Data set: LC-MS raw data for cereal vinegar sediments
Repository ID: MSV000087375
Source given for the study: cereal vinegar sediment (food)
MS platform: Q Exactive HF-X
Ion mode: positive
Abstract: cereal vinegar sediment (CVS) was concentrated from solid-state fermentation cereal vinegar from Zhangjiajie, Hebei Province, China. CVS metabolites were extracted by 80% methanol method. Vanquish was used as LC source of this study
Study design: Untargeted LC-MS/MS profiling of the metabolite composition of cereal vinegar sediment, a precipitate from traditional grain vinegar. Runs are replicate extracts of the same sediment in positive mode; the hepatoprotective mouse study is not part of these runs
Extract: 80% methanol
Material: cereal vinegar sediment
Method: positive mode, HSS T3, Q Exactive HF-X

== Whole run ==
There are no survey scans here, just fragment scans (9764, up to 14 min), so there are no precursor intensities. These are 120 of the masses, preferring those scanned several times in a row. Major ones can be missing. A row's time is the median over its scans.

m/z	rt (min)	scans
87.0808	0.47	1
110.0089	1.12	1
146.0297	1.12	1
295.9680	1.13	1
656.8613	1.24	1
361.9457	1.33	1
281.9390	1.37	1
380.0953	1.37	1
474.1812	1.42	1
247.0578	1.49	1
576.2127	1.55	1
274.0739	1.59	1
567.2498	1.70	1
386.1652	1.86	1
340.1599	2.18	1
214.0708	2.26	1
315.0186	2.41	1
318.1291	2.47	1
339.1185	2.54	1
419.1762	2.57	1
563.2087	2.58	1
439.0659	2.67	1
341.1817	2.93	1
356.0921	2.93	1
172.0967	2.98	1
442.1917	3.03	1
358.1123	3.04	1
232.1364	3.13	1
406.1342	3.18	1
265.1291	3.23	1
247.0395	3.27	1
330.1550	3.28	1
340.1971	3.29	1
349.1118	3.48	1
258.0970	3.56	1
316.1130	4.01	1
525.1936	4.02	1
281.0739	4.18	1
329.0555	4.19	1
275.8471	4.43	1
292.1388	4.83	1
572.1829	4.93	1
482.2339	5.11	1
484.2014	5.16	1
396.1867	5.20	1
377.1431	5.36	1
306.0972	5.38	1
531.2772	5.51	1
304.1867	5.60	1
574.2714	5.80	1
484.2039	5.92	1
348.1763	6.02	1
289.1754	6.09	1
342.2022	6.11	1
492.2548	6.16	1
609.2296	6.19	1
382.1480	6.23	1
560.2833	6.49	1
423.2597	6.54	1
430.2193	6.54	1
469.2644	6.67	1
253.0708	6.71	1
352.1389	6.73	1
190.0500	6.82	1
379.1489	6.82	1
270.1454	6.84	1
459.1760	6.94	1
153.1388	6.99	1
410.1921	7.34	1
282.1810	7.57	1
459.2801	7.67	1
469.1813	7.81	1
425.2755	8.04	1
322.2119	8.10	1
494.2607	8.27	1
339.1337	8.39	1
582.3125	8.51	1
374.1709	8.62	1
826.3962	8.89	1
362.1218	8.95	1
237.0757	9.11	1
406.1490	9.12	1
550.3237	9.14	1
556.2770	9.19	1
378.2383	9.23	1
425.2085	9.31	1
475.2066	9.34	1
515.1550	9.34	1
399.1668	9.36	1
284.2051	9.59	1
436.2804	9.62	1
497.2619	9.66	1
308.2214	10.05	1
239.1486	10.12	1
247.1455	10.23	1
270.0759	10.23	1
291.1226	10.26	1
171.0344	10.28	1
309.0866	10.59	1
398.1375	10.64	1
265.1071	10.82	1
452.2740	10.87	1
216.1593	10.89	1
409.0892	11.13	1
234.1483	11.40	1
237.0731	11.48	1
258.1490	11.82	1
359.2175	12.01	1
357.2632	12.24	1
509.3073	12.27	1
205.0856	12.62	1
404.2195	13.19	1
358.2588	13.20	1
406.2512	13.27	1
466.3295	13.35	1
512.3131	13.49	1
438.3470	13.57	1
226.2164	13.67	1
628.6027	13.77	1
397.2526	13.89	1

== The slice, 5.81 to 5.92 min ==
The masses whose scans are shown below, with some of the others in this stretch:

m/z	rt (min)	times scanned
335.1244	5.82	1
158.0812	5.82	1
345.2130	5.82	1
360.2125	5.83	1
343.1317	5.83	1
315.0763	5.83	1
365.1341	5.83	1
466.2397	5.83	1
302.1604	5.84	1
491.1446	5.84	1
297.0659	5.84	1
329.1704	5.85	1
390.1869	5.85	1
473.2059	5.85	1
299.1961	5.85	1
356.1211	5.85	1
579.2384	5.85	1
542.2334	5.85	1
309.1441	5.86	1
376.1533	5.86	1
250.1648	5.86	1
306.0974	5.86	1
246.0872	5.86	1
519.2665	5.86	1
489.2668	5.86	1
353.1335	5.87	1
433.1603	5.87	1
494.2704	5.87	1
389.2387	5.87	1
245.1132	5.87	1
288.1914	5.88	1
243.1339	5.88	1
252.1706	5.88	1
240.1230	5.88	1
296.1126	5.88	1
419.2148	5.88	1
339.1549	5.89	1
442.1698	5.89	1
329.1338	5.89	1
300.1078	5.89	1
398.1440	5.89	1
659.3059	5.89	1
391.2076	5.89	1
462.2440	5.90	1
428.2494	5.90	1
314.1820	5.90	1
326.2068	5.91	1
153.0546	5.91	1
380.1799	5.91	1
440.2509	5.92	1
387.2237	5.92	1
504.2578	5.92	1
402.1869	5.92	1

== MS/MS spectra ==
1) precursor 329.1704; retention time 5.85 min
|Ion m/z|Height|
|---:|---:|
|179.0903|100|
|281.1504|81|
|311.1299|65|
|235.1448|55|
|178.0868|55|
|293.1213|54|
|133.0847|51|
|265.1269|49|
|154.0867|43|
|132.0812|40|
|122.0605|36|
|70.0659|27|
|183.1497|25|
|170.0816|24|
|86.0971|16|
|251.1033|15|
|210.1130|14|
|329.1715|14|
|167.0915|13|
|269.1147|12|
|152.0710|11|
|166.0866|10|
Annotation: Ion formula probably C15H25N2O6+. Confidence 0.54.
Assigned peaks:
  329.1715 precursor
  281.1504 C14H21N2O4+ loss of CH4O2
  269.1147 C12H17N2O5+ loss of C3H8O
  251.1033 C12H15N2O4+
  235.1448 C13H19N2O2+ loss of C2H6O4
  210.1130 C11H16NO3+
  183.1497 C10H19N2O+
  178.0868 C10H12NO2+
  170.0816 C8H12NO3+
  167.0915 C6H15O5+
  166.0866 C9H12NO2+
  154.0867 C8H12NO2+
  152.0710 C8H10NO2+
  132.0812 C9H10N+
  122.0605 C7H8NO+
  86.0971 C5H12N+
  70.0659 C4H8N+

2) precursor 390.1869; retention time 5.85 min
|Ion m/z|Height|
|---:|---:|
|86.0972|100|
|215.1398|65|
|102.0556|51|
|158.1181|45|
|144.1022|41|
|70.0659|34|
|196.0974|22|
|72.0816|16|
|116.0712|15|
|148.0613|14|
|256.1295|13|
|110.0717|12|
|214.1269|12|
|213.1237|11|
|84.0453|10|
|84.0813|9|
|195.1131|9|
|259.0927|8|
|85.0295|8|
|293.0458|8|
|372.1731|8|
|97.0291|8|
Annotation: Ion C16H28N3O8+, likely [M+H]+ of C16H27N3O8; structure open. Confidence 0.98.
Assigned peaks:
  259.0927 C10H15N2O6+
  256.1295 C11H18N3O4+
  215.1398 C10H19N2O3+
  213.1237 C10H17N2O3+
  196.0974 C10H14NO3+
  195.1131 C10H15N2O2+
  158.1181 C8H16NO2+
  148.0613 C5H10NO4+
  144.1022 C7H14NO2+
  116.0712 C5H10NO2+
  110.0717 C5H8N3+
  102.0556 C4H8NO2+
  97.0291 C5H5O2+
  86.0972 C5H12N+
  85.0295 C4H5O2+
  84.0813 C5H10N+
  84.0453 C4H6NO+
  72.0816 C4H10N+
  70.0659 C4H8N+

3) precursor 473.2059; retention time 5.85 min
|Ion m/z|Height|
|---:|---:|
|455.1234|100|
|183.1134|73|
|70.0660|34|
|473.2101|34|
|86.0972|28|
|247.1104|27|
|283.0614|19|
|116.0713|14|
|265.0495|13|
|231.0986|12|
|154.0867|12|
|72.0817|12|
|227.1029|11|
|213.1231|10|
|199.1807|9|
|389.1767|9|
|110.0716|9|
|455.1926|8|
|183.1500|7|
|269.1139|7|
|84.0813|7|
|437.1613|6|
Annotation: Fragments with one fitting formula: 154.0867 C8H12NO2+, 116.0713 C5H10NO2+, 110.0716 C5H8N3+, 86.0972 C5H12N+, 84.0813 C5H10N+, 72.0817 C4H10N+, 70.0660 C4H8N+. Possible markers: 86.0972 (leucine or isoleucine immonium), 70.0660 (proline immonium).

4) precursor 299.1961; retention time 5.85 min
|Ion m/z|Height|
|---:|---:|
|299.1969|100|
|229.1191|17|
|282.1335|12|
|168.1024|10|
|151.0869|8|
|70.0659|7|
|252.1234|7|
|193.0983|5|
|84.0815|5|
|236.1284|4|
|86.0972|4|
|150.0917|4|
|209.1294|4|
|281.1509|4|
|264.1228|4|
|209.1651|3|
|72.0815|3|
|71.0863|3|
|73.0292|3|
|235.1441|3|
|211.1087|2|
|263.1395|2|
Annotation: Fragments with one fitting formula: 151.0869 C8H11N2O+, 150.0917 C9H12NO+, 86.0972 C5H12N+, 84.0815 C5H10N+, 73.0292 C3H5O2+, 72.0815 C4H10N+, 71.0863 C5H11+, 70.0659 C4H8N+. Possible markers: 86.0972 (leucine or isoleucine immonium), 84.0815 (lysine or pipecolate immonium), 70.0659 (proline immonium).

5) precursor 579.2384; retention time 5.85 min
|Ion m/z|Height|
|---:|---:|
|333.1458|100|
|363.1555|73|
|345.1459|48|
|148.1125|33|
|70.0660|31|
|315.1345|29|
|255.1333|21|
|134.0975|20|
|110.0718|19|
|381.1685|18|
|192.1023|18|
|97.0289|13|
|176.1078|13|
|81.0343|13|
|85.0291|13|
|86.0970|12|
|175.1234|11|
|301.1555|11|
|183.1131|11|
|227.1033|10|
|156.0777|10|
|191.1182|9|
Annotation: Neutral losses: C12H20O10 to 255.1333. Fragments with one fitting formula: 156.0777 C6H10N3O2+, 148.1125 C10H14N+, 134.0975 C9H12N+, 110.0718 C5H8N3+, 97.0289 C5H5O2+, 86.0970 C5H12N+, 85.0291 C4H5O2+, 81.0343 C5H5O+, 70.0660 C4H8N+. Possible markers: 110.0718 (histidine immonium), 70.0660 (proline immonium).

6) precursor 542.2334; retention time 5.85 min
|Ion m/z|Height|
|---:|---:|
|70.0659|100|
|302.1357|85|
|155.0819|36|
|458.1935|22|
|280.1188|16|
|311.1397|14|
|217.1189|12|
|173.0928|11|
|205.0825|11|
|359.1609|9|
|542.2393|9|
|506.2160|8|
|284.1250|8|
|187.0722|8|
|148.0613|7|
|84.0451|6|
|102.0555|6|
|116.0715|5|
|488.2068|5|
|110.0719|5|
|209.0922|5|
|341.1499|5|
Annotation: Fragments with one fitting formula: 173.0928 C7H13N2O3+, 155.0819 C7H11N2O2+, 148.0613 C5H10NO4+, 116.0715 C5H10NO2+, 110.0719 C5H8N3+, 102.0555 C4H8NO2+, 84.0451 C4H6NO+, 70.0659 C4H8N+. Possible markers: 70.0659 (proline immonium). Tentative formulas, best first: C24H36N3O11+ 0.09.

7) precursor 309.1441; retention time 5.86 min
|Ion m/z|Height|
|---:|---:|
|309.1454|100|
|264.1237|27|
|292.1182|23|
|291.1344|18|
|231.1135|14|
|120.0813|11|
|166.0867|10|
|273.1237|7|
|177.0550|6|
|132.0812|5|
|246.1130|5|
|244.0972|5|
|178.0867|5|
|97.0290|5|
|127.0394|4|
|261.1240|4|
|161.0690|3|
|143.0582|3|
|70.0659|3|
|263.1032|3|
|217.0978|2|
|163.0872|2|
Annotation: Ion formula probably C15H21N2O5+. Confidence 0.89.
Assigned peaks:
  309.1454 precursor
  291.1344 C15H19N2O4+ loss of H2O
  273.1237 C15H17N2O3+ loss of 2 H2O
  264.1237 C14H18NO4+ loss of CH3NO
  263.1032 C13H15N2O4+ loss of C2H6O
  261.1240 C14H17N2O3+ loss of CH4O2
  246.1130 C14H16NO3+ loss of CH5NO2
  244.0972 C14H14NO3+
  231.1135 C13H15N2O2+ loss of C2H6O3
  217.0978 C12H13N2O2+ loss of C3H8O3
  178.0867 C10H12NO2+
  177.0550 C10H9O3+
  166.0867 C9H12NO2+
  163.0872 C9H11N2O+
  132.0812 C9H10N+
  127.0394 C6H7O3+
  120.0813 C8H10N+
  97.0290 C5H5O2+
  70.0659 C4H8N+

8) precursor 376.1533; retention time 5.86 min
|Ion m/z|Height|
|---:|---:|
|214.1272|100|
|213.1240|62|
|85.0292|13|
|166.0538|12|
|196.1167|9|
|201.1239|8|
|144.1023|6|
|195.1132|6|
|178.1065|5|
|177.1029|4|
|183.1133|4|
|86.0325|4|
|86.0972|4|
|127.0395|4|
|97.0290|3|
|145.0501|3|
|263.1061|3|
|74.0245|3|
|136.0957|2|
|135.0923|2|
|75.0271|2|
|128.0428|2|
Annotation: Tentative formulas, best first: C15H26N3O6S+ 0.50. Top candidate: [M+H]+ of C15H25N3O6S. Under C15H26N3O6S+: assigned ions: 214.1272 C11H20NOS+, 213.1240 C10H17N2O3+, 201.1239 C9H17N2O3+, 196.1167 C11H18NS+, 195.1132 C10H15N2O2+, 183.1133 C9H15N2O2+, 177.1029 C10H13N2O+, 166.0538 C5H12NO3S+, 144.1023 C7H14NO2+, 85.0292 C4H5O2+.

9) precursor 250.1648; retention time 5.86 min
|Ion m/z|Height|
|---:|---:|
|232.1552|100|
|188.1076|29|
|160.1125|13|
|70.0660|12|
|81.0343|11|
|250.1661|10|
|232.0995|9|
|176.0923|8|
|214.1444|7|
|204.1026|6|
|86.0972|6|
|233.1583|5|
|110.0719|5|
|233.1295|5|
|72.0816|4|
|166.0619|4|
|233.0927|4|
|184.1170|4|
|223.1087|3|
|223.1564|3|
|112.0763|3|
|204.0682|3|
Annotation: Ion C11H24NO5+, likely [M+H]+ of C11H23NO5; structure open. Confidence 0.98. Class: Organooxygen compounds.
Assigned peaks:
  250.1661 precursor
  232.1552 C11H22NO4+ loss of H2O
  214.1444 C11H20NO3+ loss of 2 H2O
  176.0923 C7H14NO4+ loss of C4H10O
  160.1125 C11H14N+
  86.0972 C5H12N+
  81.0343 C5H5O+
  72.0816 C4H10N+
  70.0660 C4H8N+

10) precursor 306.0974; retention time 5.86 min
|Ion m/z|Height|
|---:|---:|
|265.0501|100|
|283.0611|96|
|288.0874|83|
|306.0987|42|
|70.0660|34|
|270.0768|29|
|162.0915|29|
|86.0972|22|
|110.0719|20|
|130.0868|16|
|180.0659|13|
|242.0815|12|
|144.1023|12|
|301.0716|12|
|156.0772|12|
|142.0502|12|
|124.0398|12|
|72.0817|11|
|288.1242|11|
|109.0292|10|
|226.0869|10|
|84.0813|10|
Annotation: Ion C15H16NO6+, likely [M+H]+ of C15H15NO6; structure open.

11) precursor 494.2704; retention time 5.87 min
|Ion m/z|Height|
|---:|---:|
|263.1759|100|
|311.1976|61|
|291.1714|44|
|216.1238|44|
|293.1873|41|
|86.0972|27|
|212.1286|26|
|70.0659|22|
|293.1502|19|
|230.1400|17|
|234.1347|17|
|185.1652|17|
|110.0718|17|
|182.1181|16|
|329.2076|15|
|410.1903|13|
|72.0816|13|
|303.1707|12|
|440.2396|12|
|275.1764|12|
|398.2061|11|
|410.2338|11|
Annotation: Fragments with one fitting formula: 110.0718 C5H8N3+, 86.0972 C5H12N+, 72.0816 C4H10N+, 70.0659 C4H8N+. Possible markers: 110.0718 (histidine immonium), 86.0972 (leucine or isoleucine immonium), 70.0659 (proline immonium).

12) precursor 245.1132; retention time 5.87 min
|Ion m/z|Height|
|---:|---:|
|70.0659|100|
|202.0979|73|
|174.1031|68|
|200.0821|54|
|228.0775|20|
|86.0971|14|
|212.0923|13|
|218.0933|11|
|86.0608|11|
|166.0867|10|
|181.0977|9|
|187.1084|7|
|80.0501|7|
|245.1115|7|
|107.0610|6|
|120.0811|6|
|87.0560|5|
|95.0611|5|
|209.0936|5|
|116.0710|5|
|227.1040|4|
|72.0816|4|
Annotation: Ion C10H17N2O5+, likely [M+H]+ of C10H16N2O5; structure open. Some main peaks are unassigned, so the spectrum may be mixed.

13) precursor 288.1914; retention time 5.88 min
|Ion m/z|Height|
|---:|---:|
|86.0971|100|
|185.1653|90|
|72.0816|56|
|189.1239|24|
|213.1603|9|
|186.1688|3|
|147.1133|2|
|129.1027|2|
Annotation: Ion C13H26N3O4+, likely [M+H]+ of C13H25N3O4; structure open. Confidence 0.99.
Assigned peaks:
  213.1603 C11H21N2O2+ loss of C2H5NO2
  189.1239 C8H17N2O3+ loss of C5H9NO
  185.1653 C10H21N2O+
  86.0971 C5H12N+
  72.0816 C4H10N+
Possible structures for C13H25N3O4 [M+H]+ (probability):
  Ile-Val-Gly, CCC(C)C(N)C(=O)NC(C(=O)NCC(=O)O)C(C)C (0.43)
  Val-Ile-Gly, CCC(C)C(NC(=O)C(N)C(C)C)C(=O)NCC(=O)O (0.04)
  something else (0.53)

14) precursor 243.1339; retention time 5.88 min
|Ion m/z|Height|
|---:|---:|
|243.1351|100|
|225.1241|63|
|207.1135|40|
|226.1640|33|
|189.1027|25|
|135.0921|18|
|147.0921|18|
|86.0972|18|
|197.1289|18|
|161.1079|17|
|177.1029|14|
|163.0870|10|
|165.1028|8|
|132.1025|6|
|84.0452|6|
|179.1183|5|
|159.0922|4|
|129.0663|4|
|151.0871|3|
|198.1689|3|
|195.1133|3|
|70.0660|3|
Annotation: Ion C11H19N2O4+, likely [M+H]+ of C11H18N2O4; structure open. Confidence 0.97.
Assigned peaks:
  243.1351 precursor
  225.1241 C11H17N2O3+ loss of H2O
  207.1135 C11H15N2O2+ loss of 2 H2O
  197.1289 C10H17N2O2+ loss of CH2O2
  195.1133 C10H15N2O2+ loss of CH4O2
  189.1027 C11H13N2O+ loss of 3 H2O
  179.1183 C10H15N2O+ loss of CH2O2 + H2O
  177.1029 C10H13N2O+
  165.1028 C9H13N2O+ loss of C2H6O3
  163.0870 C9H11N2O+
  161.1079 C10H13N2+
  159.0922 C10H11N2+
  151.0871 C8H11N2O+ loss of C3H8O3
  147.0921 C9H11N2+
  135.0921 C8H11N2+
  132.1025 C6H14NO2+
  129.0663 C5H9N2O2+
  86.0972 C5H12N+
  84.0452 C4H6NO+
  70.0660 C4H8N+

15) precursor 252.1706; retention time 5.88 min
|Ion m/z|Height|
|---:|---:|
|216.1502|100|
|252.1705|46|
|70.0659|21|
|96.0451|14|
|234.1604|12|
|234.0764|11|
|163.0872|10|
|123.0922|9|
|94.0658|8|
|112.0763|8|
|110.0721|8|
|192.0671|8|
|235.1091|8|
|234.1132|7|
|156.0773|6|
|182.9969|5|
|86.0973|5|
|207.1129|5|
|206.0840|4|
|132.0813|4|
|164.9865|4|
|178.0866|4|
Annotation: Level 4: C13H21N3O2 | [M+H]+.
Assigned peaks:
  252.1705 precursor
  234.1604 C13H20N3O+ loss of H2O
  216.1502 C13H18N3+ loss of 2 H2O
  207.1129 C11H15N2O2+ loss of C2H7N
  163.0872 C9H11N2O+ loss of C4H11NO
  156.0773 C6H10N3O2+ loss of C7H12
  132.0813 C9H10N+
  123.0922 C7H11N2+
  112.0763 C6H10NO+
  110.0721 C5H8N3+
  96.0451 C5H6NO+
  94.0658 C6H8N+
  86.0973 C5H12N+
  70.0659 C4H8N+

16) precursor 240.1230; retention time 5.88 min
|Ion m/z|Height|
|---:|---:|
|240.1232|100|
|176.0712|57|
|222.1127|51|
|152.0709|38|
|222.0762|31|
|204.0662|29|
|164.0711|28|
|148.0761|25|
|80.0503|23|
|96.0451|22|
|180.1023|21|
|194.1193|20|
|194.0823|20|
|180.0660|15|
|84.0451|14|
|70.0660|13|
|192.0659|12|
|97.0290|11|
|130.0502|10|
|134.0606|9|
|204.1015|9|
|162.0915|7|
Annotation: Composition C12H18NO4+; not identified further. Confidence 1.00.
Assigned peaks:
  240.1232 precursor
  222.1127 C12H16NO3+ loss of H2O
  194.1193 C11H16NO2+ loss of CH2O2
  194.0823 C10H12NO3+ loss of C2H6O
  192.0659 C10H10NO3+
  180.1023 C10H14NO2+ loss of C2H4O2
  180.0660 C9H10NO3+ loss of C3H8O
  176.0712 C10H10NO2+
  164.0711 C9H10NO2+ loss of C3H8O2
  162.0915 C10H12NO+ loss of C2H6O3
  152.0709 C8H10NO2+ loss of C4H8O2
  148.0761 C9H10NO+ loss of C3H8O3
  134.0606 C8H8NO+
  130.0502 C5H8NO3+
  97.0290 C5H5O2+
  96.0451 C5H6NO+
  84.0451 C4H6NO+
  80.0503 C5H6N+
  70.0660 C4H8N+

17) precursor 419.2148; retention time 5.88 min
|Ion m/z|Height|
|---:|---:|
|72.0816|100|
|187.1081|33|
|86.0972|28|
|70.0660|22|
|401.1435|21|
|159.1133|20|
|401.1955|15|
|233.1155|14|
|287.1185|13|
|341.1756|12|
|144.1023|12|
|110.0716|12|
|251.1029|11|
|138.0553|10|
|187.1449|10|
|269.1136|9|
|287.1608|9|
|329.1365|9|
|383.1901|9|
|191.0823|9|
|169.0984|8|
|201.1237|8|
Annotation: Fragments with one fitting formula: 169.0984 C8H13N2O2+, 159.1133 C7H15N2O2+, 144.1023 C7H14NO2+, 138.0553 C7H8NO2+, 110.0716 C5H8N3+, 86.0972 C5H12N+, 72.0816 C4H10N+, 70.0660 C4H8N+. Possible markers: 86.0972 (leucine or isoleucine immonium), 70.0660 (proline immonium).

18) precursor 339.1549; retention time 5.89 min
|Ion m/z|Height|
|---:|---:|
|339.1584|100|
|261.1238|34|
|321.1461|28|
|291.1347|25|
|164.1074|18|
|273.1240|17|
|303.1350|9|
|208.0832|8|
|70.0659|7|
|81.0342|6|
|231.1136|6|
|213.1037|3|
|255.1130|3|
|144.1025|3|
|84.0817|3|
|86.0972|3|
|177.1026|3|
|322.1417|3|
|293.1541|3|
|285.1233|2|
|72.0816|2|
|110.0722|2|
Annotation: Composition C16H23N2O6+; not identified further. Confidence 0.98.
Assigned peaks:
  339.1584 precursor
  321.1461 C16H21N2O5+ loss of H2O
  303.1350 C16H19N2O4+ loss of 2 H2O
  291.1347 C15H19N2O4+ loss of CH4O2
  273.1240 C15H17N2O3+
  261.1238 C14H17N2O3+ loss of C2H6O3
  255.1130 C15H15N2O2+
  231.1136 C13H15N2O2+
  213.1037 C13H13N2O+
  208.0832 C7H14NO6+
  177.1026 C10H13N2O+
  164.1074 C10H14NO+
  144.1025 C7H14NO2+
  86.0972 C5H12N+
  84.0817 C5H10N+
  81.0342 C5H5O+
  72.0816 C4H10N+
  70.0659 C4H8N+

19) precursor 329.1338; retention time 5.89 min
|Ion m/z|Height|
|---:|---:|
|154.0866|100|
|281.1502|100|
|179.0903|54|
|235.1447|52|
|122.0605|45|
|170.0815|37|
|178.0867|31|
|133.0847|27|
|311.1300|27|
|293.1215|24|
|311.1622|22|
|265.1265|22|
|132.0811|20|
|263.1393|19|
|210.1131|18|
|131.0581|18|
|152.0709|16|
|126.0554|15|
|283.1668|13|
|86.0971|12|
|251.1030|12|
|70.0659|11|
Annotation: Neutral losses: C8H13NO5 to 126.0554. Fragments with one fitting formula: 154.0866 C8H12NO2+, 152.0709 C8H10NO2+, 132.0811 C9H10N+, 126.0554 C6H8NO2+, 122.0605 C7H8NO+, 86.0971 C5H12N+, 70.0659 C4H8N+.

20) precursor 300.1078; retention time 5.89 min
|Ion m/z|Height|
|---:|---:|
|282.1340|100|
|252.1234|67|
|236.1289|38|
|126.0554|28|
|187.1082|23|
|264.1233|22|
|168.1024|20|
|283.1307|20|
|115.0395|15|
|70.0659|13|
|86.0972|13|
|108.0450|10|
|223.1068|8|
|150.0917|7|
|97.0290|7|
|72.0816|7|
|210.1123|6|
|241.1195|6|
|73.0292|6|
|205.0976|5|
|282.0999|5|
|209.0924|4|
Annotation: Ion C13H18NO7+, likely [M+H]+ of C13H17NO7; structure open.

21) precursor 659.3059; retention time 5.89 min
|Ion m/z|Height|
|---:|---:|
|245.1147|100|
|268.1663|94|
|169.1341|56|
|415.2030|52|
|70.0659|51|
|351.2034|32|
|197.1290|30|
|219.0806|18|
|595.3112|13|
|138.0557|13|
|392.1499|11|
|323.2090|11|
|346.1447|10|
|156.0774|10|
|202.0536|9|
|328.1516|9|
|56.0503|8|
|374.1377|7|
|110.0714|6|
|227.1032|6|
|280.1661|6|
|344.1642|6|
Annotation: Fragments with one fitting formula: 169.1341 C9H17N2O+, 156.0774 C6H10N3O2+, 138.0557 C7H8NO2+, 110.0714 C5H8N3+, 70.0659 C4H8N+, 56.0503 C3H6N+. Possible markers: 70.0659 (proline immonium).

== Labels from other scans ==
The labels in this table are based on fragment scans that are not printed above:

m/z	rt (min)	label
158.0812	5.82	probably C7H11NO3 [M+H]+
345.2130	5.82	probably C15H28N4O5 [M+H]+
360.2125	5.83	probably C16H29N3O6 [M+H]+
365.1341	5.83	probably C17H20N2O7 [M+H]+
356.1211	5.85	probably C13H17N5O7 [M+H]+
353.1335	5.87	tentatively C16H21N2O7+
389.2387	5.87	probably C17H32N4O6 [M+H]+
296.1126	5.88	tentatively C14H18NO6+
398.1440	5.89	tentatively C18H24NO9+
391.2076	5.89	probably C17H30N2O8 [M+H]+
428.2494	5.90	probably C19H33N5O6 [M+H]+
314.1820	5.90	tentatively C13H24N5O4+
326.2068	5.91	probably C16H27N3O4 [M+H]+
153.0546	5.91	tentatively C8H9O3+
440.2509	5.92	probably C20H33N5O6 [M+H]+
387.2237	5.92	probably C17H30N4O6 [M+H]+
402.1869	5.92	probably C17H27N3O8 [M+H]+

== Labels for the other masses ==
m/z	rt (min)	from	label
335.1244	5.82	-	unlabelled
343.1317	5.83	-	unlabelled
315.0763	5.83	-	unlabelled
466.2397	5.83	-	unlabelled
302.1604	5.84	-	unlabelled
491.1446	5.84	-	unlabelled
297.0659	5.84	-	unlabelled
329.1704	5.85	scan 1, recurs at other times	tentatively C15H25N2O6+ (perhaps background, or a peak's tail)
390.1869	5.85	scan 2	probably C16H27N3O8 [M+H]+
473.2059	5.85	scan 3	unlabelled
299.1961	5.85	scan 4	unlabelled
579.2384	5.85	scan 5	unlabelled
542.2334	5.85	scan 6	unlabelled
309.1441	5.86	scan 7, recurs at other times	tentatively C15H21N2O5+ (perhaps background, or a peak's tail)
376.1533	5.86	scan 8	unlabelled
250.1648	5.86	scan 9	probably C11H23NO5 [M+H]+
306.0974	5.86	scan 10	probably C15H15NO6 [M+H]+
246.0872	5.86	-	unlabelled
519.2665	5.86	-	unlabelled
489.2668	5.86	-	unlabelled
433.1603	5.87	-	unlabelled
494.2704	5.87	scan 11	unlabelled
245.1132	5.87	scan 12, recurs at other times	probably C10H16N2O5 [M+H]+ (the spectrum may be mixed) (perhaps background, or a peak's tail)
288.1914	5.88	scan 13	probably C13H25N3O4 [M+H]+
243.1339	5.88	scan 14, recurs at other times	probably C11H18N2O4 [M+H]+ (perhaps background, or a peak's tail)
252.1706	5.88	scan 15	probably C13H21N3O2 [M+H]+
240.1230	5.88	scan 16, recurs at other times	C12H18NO4+ (perhaps background, or a peak's tail)
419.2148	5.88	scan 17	unlabelled
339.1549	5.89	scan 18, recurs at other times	C16H23N2O6+ (perhaps background, or a peak's tail)
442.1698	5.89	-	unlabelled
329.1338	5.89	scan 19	unlabelled
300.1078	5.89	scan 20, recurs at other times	probably C13H17NO7 [M+H]+ (perhaps background, or a peak's tail)
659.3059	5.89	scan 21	unlabelled
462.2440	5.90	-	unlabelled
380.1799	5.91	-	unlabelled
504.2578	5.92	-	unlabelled